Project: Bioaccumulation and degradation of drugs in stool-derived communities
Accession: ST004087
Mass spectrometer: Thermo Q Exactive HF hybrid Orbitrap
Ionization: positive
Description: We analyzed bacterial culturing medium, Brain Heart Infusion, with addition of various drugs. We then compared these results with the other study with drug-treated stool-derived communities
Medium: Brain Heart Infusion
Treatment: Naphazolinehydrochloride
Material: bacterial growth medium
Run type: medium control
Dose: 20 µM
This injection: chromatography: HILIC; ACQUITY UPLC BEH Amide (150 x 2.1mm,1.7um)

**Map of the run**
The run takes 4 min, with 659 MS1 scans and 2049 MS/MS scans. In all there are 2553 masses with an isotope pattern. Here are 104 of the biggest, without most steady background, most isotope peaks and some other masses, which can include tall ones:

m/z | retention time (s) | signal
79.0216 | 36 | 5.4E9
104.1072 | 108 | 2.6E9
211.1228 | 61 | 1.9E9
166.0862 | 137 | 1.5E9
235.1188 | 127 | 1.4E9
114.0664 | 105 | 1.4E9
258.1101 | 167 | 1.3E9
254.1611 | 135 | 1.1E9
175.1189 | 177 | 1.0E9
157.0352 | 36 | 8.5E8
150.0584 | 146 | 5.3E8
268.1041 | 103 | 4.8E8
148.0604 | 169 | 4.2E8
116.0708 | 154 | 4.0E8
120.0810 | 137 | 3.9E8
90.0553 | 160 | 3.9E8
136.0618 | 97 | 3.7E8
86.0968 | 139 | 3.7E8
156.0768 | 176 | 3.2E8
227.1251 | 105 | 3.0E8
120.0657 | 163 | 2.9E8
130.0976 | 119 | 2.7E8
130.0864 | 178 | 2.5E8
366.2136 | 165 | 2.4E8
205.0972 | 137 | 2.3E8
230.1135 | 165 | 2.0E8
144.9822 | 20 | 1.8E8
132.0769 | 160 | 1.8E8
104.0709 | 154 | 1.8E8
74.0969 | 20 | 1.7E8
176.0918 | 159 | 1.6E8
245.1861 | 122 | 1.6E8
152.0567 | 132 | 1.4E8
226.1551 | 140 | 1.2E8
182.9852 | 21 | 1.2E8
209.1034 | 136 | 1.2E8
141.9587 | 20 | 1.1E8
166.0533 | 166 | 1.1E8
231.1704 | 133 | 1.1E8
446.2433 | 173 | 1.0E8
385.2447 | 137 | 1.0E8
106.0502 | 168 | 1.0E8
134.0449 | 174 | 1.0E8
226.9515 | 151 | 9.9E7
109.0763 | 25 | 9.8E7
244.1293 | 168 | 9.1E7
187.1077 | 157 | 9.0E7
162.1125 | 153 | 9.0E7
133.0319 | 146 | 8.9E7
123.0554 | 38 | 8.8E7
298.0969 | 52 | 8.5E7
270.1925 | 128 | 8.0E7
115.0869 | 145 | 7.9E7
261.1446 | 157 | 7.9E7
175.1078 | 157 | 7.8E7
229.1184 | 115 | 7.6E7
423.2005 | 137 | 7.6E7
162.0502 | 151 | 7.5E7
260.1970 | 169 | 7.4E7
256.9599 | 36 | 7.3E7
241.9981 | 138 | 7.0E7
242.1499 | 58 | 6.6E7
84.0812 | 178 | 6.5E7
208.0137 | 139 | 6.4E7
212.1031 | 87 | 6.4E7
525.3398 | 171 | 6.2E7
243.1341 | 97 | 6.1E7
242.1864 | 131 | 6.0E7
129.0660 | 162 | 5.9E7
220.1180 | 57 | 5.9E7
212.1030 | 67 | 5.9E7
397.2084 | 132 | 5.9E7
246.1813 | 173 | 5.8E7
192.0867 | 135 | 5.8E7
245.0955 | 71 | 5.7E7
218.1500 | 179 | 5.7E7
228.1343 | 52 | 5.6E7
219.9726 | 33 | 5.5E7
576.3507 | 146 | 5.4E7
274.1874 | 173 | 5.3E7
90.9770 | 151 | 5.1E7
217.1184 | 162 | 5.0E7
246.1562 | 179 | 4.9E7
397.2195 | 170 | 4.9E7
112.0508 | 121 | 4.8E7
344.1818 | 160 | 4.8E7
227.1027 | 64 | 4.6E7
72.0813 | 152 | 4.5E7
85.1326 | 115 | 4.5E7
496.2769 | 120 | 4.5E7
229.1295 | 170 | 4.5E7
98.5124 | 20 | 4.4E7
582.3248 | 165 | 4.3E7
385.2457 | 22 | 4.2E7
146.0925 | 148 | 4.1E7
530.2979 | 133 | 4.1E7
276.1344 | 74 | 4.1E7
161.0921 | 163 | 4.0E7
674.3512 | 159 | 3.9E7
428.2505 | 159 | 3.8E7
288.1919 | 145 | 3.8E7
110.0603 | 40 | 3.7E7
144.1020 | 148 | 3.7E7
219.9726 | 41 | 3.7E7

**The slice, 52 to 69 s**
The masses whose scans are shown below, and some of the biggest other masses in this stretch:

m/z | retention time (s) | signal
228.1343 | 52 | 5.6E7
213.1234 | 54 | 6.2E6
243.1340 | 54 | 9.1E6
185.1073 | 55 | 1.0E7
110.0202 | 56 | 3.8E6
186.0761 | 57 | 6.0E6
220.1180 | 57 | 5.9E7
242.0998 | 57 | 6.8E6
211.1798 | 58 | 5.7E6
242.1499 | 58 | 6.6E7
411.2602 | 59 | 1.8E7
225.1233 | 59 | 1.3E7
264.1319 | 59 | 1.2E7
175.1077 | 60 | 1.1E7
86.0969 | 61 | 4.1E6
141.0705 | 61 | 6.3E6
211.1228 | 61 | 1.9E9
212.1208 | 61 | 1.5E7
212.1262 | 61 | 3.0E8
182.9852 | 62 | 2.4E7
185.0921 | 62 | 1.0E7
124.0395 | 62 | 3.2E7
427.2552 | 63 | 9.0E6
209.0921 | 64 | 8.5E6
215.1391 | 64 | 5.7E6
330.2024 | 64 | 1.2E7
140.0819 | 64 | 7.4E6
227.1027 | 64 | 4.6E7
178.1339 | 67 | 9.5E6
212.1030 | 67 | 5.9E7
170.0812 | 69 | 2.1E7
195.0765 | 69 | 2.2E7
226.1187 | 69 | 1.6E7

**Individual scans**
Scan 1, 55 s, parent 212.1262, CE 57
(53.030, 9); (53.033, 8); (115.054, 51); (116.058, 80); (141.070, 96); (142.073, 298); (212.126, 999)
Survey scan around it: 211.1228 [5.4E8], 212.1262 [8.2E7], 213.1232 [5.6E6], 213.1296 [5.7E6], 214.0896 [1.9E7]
Composition C14H15N2+; not identified further. What was isolated is the M+1 isotope of that ion.

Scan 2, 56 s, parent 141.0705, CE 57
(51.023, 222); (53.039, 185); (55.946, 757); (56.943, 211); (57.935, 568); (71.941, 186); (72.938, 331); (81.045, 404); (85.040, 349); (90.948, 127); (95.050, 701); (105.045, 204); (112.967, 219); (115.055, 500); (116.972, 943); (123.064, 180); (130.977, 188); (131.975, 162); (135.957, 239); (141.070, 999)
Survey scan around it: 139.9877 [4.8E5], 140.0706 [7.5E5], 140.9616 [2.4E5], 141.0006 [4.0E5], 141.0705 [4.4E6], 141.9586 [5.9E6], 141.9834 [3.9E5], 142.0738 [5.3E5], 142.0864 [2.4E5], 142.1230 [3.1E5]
Composition C11H9+; not identified further. Possibly formed in the source. Some main peaks are unassigned, so the spectrum may be mixed.

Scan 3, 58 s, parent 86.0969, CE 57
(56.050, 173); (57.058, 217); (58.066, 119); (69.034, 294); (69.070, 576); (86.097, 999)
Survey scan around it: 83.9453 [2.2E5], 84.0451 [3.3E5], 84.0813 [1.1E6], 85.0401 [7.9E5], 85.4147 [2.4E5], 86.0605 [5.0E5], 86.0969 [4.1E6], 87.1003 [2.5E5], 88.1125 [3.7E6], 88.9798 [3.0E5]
Mass differences fit NH3 to 69.070, C2H4 to 58.066. Low-mass fragments fit 69.070 C5H9+, 58.066 C3H8N+, 56.050 C3H6N+.

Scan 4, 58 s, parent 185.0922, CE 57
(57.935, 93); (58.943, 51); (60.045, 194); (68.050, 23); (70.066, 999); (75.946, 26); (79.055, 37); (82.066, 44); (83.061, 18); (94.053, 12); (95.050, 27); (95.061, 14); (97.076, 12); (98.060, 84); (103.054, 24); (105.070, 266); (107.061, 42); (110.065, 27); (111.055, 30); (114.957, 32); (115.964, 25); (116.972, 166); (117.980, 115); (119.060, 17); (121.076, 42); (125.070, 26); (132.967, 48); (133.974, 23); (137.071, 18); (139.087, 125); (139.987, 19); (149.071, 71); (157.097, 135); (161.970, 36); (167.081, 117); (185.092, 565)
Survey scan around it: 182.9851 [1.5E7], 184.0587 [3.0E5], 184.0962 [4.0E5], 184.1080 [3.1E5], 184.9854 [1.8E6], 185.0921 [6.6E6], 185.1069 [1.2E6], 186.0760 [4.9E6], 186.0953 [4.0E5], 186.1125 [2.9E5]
[M+H]+ of C8H12N2O3; a weak lead is O=C1NC(CO)C(=O)N2CCCC12 or something close to it.
Peak formulas, by exact mass: 185.092 C8H13N2O3+ (precursor); 167.081 C8H11N2O2+ loss of H2O; 157.097 C7H13N2O2+ loss of CO; 149.071 C8H9N2O+ loss of 2 H2O; 139.087 C7H11N2O+ loss of CH2O2; 121.076 C7H9N2+ loss of CH2O2 + H2O; 107.061 C6H7N2+ loss of C2H6O3; 98.060 C5H8NO+ loss of C3H5NO2; 82.066 C5H8N+; 70.066 C4H8N+; 60.045 C2H6NO+

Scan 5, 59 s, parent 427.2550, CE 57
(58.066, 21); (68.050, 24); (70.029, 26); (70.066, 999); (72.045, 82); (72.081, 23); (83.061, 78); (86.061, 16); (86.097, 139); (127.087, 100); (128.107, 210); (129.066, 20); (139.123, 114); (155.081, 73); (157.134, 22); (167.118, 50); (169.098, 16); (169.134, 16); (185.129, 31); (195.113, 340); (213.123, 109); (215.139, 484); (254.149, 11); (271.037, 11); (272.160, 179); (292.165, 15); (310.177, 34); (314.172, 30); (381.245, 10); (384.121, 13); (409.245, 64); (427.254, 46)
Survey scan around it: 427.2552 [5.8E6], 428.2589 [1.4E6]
C20H35N4O6+; most likely C20H34N4O6 as [M+H]+. No structure assigned.
Peak formulas, by exact mass: 427.254 C20H35N4O6+ (precursor); 409.245 C20H33N4O5+ loss of H2O; 215.139 C10H19N2O3+; 213.123 C10H17N2O3+; 195.113 C10H15N2O2+; 167.118 C9H15N2O+; 155.081 C7H11N2O2+; 139.123 C8H15N2+; 128.107 C7H14NO+; 127.087 C6H11N2O+; 86.097 C5H12N+; 83.061 C4H7N2+; 72.045 C3H6NO+; 70.066 C4H8N+
Ranked candidates for C20H34N4O6 [M+H]+: 12% CC(=O)NC(CC(C)C)C(=O)NCC(=O)N1CCCC1C(=O)NC(C(=O)O)C(C)C (in silico); 88% none of these

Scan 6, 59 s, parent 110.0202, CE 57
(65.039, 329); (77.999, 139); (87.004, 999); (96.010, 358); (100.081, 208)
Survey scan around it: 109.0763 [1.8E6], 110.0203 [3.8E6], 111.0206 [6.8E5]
Likely inorganic or metal-containing ion. A better scan would help confirm this.

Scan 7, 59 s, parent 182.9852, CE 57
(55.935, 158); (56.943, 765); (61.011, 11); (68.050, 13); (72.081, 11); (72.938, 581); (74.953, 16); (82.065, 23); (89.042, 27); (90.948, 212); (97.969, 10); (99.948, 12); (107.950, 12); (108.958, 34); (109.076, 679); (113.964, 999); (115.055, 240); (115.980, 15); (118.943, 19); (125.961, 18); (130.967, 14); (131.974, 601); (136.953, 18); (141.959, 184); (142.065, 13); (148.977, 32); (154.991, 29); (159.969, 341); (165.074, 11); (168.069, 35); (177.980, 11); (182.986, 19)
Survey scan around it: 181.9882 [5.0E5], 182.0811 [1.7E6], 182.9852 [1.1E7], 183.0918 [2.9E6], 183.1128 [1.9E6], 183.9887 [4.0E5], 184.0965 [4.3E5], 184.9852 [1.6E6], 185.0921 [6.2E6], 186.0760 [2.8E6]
Likely inorganic or metal-containing ion.

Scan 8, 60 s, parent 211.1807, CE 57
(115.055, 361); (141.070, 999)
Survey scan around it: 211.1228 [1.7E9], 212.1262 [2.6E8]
Composition C12H23N2O+; not identified further. Another ion of the same compound would help confirm this. The spectrum may be mixed.

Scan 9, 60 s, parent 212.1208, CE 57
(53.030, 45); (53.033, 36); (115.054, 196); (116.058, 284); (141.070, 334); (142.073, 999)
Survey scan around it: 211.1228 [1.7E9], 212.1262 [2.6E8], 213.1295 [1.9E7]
Best ion formula, uncertain: C10H16N3O2+. What was isolated is the M+2 isotope of that ion. The spectrum may be mixed.

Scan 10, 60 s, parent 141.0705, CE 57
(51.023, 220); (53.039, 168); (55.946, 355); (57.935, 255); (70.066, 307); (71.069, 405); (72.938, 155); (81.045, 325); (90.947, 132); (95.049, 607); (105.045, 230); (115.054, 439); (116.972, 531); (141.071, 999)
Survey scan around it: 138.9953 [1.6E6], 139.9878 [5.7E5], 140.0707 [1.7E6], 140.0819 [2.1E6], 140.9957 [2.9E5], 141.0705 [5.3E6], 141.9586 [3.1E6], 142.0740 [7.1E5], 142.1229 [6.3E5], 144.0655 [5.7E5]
Low-mass fragments fit 115.054 C9H7+.

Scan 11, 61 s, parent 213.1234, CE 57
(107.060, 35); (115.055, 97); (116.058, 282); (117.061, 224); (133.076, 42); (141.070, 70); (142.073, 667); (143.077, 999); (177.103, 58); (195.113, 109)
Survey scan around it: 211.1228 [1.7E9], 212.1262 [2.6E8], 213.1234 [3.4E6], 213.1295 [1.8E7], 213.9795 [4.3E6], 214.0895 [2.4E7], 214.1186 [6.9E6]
Unknown. The spectrum may be mixed.

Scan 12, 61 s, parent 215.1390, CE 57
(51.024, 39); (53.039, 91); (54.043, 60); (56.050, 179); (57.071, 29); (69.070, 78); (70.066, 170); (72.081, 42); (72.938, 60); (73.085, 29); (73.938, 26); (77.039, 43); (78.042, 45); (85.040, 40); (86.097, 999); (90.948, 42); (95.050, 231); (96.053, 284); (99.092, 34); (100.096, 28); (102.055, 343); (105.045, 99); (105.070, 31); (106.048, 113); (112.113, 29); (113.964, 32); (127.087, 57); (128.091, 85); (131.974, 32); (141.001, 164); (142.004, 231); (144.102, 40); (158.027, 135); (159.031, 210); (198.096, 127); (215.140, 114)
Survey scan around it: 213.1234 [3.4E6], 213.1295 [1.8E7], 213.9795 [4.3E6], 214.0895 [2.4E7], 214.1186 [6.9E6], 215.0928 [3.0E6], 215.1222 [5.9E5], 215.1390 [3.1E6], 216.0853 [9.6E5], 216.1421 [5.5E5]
Appears at about the same time as scan 5, which has this ion among its fragments, so it may be a piece formed before the scan. Without that clue: C10H19N2O3+; most likely C10H18N2O3 as [M+H]+. No structure assigned. The spectrum may be mixed.
Peak formulas, by exact mass: 215.140 C10H19N2O3+ (precursor); 127.087 C6H11N2O+ loss of C4H8O2; 105.045 C6H5N2+; 102.055 C4H8NO2+; 95.050 C6H7O+; 86.097 C5H12N+; 85.040 C3H5N2O+; 77.039 C6H5+; 72.081 C4H10N+; 70.066 C4H8N+; 69.070 C5H9+; 56.050 C3H6N+; 53.039 C4H5+

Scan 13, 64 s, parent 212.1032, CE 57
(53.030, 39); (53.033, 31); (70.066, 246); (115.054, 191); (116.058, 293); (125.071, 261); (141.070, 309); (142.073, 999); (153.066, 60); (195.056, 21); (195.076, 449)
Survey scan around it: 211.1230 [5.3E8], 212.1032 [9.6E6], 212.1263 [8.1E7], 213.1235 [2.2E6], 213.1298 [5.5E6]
Best ion formula, uncertain: C9H14N3O3+. The spectrum may be mixed.
Peak formulas, by exact mass: 195.076 C9H11N2O3+ loss of NH3; 153.066 C7H9N2O2+ loss of C2H5NO; 125.071 C6H9N2O+ loss of C3H5NO2; 70.066 C4H8N+

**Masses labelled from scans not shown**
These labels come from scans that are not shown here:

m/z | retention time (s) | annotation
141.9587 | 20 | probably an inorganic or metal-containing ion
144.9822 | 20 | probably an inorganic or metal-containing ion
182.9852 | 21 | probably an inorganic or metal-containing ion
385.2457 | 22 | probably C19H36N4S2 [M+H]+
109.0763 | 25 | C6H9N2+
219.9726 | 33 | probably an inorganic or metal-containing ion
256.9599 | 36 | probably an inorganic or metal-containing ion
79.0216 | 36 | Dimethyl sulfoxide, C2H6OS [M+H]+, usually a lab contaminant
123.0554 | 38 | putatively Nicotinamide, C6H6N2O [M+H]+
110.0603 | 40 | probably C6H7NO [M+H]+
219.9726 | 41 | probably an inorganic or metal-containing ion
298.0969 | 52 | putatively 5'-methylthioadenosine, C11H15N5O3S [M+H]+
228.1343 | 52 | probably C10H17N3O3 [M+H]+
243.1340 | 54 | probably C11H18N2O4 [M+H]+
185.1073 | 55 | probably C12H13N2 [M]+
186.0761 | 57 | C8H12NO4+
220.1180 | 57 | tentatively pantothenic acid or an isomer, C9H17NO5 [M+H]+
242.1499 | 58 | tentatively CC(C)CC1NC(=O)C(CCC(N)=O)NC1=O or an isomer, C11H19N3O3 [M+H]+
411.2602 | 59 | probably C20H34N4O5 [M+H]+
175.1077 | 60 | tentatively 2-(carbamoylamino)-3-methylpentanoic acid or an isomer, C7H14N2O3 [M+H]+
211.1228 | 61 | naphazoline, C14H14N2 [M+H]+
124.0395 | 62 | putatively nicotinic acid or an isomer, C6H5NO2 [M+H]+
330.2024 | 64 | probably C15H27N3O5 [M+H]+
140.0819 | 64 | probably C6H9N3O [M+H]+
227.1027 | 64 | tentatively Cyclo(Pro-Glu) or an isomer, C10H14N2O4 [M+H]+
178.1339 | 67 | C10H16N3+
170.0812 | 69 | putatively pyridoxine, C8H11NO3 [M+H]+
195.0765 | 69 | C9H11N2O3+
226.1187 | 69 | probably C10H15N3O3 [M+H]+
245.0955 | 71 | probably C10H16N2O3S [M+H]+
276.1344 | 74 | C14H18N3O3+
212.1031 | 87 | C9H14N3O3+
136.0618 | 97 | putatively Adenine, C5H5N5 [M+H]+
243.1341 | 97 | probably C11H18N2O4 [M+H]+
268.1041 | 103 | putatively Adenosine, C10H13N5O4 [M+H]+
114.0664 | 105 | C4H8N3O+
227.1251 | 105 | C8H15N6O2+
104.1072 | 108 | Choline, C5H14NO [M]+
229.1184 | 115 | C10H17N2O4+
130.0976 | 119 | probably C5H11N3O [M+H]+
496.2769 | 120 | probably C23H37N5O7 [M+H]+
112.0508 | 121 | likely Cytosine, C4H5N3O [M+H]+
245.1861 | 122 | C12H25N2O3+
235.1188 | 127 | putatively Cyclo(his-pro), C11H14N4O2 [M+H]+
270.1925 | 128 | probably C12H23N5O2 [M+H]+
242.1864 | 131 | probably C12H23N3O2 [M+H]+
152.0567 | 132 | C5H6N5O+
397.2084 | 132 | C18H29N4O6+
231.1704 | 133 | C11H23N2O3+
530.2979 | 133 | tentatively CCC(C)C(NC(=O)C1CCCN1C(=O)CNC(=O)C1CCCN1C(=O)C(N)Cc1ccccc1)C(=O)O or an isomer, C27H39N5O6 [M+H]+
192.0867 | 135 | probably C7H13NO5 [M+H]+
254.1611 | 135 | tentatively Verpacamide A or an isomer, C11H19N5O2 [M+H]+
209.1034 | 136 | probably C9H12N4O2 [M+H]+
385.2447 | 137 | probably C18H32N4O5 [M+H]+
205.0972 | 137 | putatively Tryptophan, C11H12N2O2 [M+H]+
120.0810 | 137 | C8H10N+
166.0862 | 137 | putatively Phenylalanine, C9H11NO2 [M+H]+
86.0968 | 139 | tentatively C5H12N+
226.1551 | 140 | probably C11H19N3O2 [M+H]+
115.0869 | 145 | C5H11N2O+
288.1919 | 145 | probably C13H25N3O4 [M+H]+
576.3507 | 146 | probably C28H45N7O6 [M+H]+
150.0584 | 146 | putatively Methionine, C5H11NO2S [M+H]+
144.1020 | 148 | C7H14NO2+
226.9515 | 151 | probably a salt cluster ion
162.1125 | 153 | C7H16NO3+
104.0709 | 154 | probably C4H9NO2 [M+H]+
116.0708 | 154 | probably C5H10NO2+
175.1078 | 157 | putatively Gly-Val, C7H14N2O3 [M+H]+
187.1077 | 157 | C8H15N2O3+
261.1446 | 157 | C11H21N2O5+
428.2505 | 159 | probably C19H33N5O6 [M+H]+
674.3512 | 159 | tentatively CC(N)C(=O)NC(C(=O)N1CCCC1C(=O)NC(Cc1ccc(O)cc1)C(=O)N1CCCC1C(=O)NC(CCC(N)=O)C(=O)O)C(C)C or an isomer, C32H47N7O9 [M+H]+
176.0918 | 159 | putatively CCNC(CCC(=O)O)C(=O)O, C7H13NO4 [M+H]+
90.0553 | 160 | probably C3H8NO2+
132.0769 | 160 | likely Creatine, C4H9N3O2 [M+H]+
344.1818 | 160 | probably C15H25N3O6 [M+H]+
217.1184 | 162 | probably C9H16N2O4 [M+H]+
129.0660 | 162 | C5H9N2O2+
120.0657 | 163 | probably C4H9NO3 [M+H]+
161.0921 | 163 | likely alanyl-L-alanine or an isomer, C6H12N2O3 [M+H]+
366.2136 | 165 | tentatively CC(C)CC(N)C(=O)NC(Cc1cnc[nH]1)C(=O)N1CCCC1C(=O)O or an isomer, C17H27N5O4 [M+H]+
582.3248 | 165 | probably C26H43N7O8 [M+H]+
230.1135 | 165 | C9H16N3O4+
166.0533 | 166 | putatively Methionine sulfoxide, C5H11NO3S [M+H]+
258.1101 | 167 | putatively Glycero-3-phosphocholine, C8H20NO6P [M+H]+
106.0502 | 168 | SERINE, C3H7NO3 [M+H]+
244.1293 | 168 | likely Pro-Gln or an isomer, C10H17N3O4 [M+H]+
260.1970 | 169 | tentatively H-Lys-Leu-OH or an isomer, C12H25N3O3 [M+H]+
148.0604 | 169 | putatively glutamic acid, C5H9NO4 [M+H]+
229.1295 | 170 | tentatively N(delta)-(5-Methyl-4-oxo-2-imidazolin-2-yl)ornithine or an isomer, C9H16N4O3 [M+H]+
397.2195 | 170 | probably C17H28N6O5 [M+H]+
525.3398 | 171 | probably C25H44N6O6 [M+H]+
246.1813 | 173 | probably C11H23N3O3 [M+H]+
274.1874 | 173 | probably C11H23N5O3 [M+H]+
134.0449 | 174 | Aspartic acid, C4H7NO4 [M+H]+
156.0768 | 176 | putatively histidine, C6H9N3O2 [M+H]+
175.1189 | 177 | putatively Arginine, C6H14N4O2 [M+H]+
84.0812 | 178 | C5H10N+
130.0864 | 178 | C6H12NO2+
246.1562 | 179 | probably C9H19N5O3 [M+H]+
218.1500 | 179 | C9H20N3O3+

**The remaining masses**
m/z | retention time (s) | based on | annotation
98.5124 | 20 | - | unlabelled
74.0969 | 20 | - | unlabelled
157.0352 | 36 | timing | probably [2M+H]+ of the molecule that gives 79.0216 (Dimethyl sulfoxide), usually a lab contaminant
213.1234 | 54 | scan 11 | unlabelled
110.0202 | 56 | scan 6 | probably an inorganic or metal-containing ion
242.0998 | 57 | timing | probably [M+Na]+ of the molecule that gives 220.1180 (tentatively pantothenic acid or an isomer)
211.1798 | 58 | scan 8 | probably C12H23N2O+ (the spectrum may be mixed)
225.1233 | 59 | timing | probably [M+H-NH3]+ of the molecule that gives 242.1499 (tentatively CC(C)CC1NC(=O)C(CCC(N)=O)NC1=O or an isomer)
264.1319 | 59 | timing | probably [M+Na]+ of the molecule that gives 242.1499 (tentatively CC(C)CC1NC(=O)C(CCC(N)=O)NC1=O or an isomer)
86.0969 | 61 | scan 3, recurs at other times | unlabelled (perhaps background, or a peak's tail)
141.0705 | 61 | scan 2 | probably C11H9+ (the spectrum may be mixed)
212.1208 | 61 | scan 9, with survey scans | probably an isotope peak of 211.1228
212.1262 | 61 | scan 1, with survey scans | probably an isotope peak of 211.1228
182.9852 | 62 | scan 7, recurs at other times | probably an inorganic or metal-containing ion (perhaps background, or a peak's tail)
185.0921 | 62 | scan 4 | tentatively O=C1NC(CO)C(=O)N2CCCC12 or an isomer, C8H12N2O3 [M+H]+
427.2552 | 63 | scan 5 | probably C20H34N4O6 [M+H]+
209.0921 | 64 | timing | probably [M+H-H2O]+ of the molecule that gives 227.1027 (tentatively Cyclo(Pro-Glu) or an isomer)
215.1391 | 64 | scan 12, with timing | C10H19N2O3+, probably an in-source fragment of the molecule that gives 427.2552 (C20H34N4O6)
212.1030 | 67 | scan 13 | tentatively C9H14N3O3+ (the spectrum may be mixed)
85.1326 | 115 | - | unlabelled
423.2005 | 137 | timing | probably [M+K]+ of the molecule that gives 385.2447 (C18H32N4O5)
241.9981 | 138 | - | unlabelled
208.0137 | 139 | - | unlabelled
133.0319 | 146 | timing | probably [M+H-NH3]+ of the molecule that gives 150.0584 (putatively Methionine)
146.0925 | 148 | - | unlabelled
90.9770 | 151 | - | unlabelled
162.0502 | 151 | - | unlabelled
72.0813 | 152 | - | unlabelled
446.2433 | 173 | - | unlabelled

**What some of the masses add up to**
- At 36 s, 2 masses probably come from one molecule, Dimethyl sulfoxide (C2H6OS), usually a lab contaminant: 79.0216 [M+H]+ and 157.0352 [2M+H]+.
- At 57 s, 2 masses probably come from one molecule, tentatively pantothenic acid or an isomer (C9H17NO5): 220.1180 [M+H]+ and 242.0998 [M+Na]+.
- At 58 s, 3 masses probably come from one molecule, tentatively CC(C)CC1NC(=O)C(CCC(N)=O)NC1=O or an isomer (C11H19N3O3): 242.1499 [M+H]+, 264.1319 [M+Na]+ and 225.1233 [M+H-NH3]+.
- At 63 s, 2 masses probably come from one molecule, C20H34N4O6: 427.2552 [M+H]+ and 215.1391 fragment.
- At 64 s, 2 masses probably come from one molecule, tentatively Cyclo(Pro-Glu) or an isomer (C10H14N2O4): 227.1027 [M+H]+ and 209.0921 [M+H-H2O]+.
- At 137 s, 2 masses probably come from one molecule, C18H32N4O5: 385.2447 [M+H]+ and 423.2005 [M+K]+.
- At 146 s, 2 masses probably come from one molecule, putatively Methionine (C5H11NO2S): 150.0584 [M+H]+ and 133.0319 [M+H-NH3]+.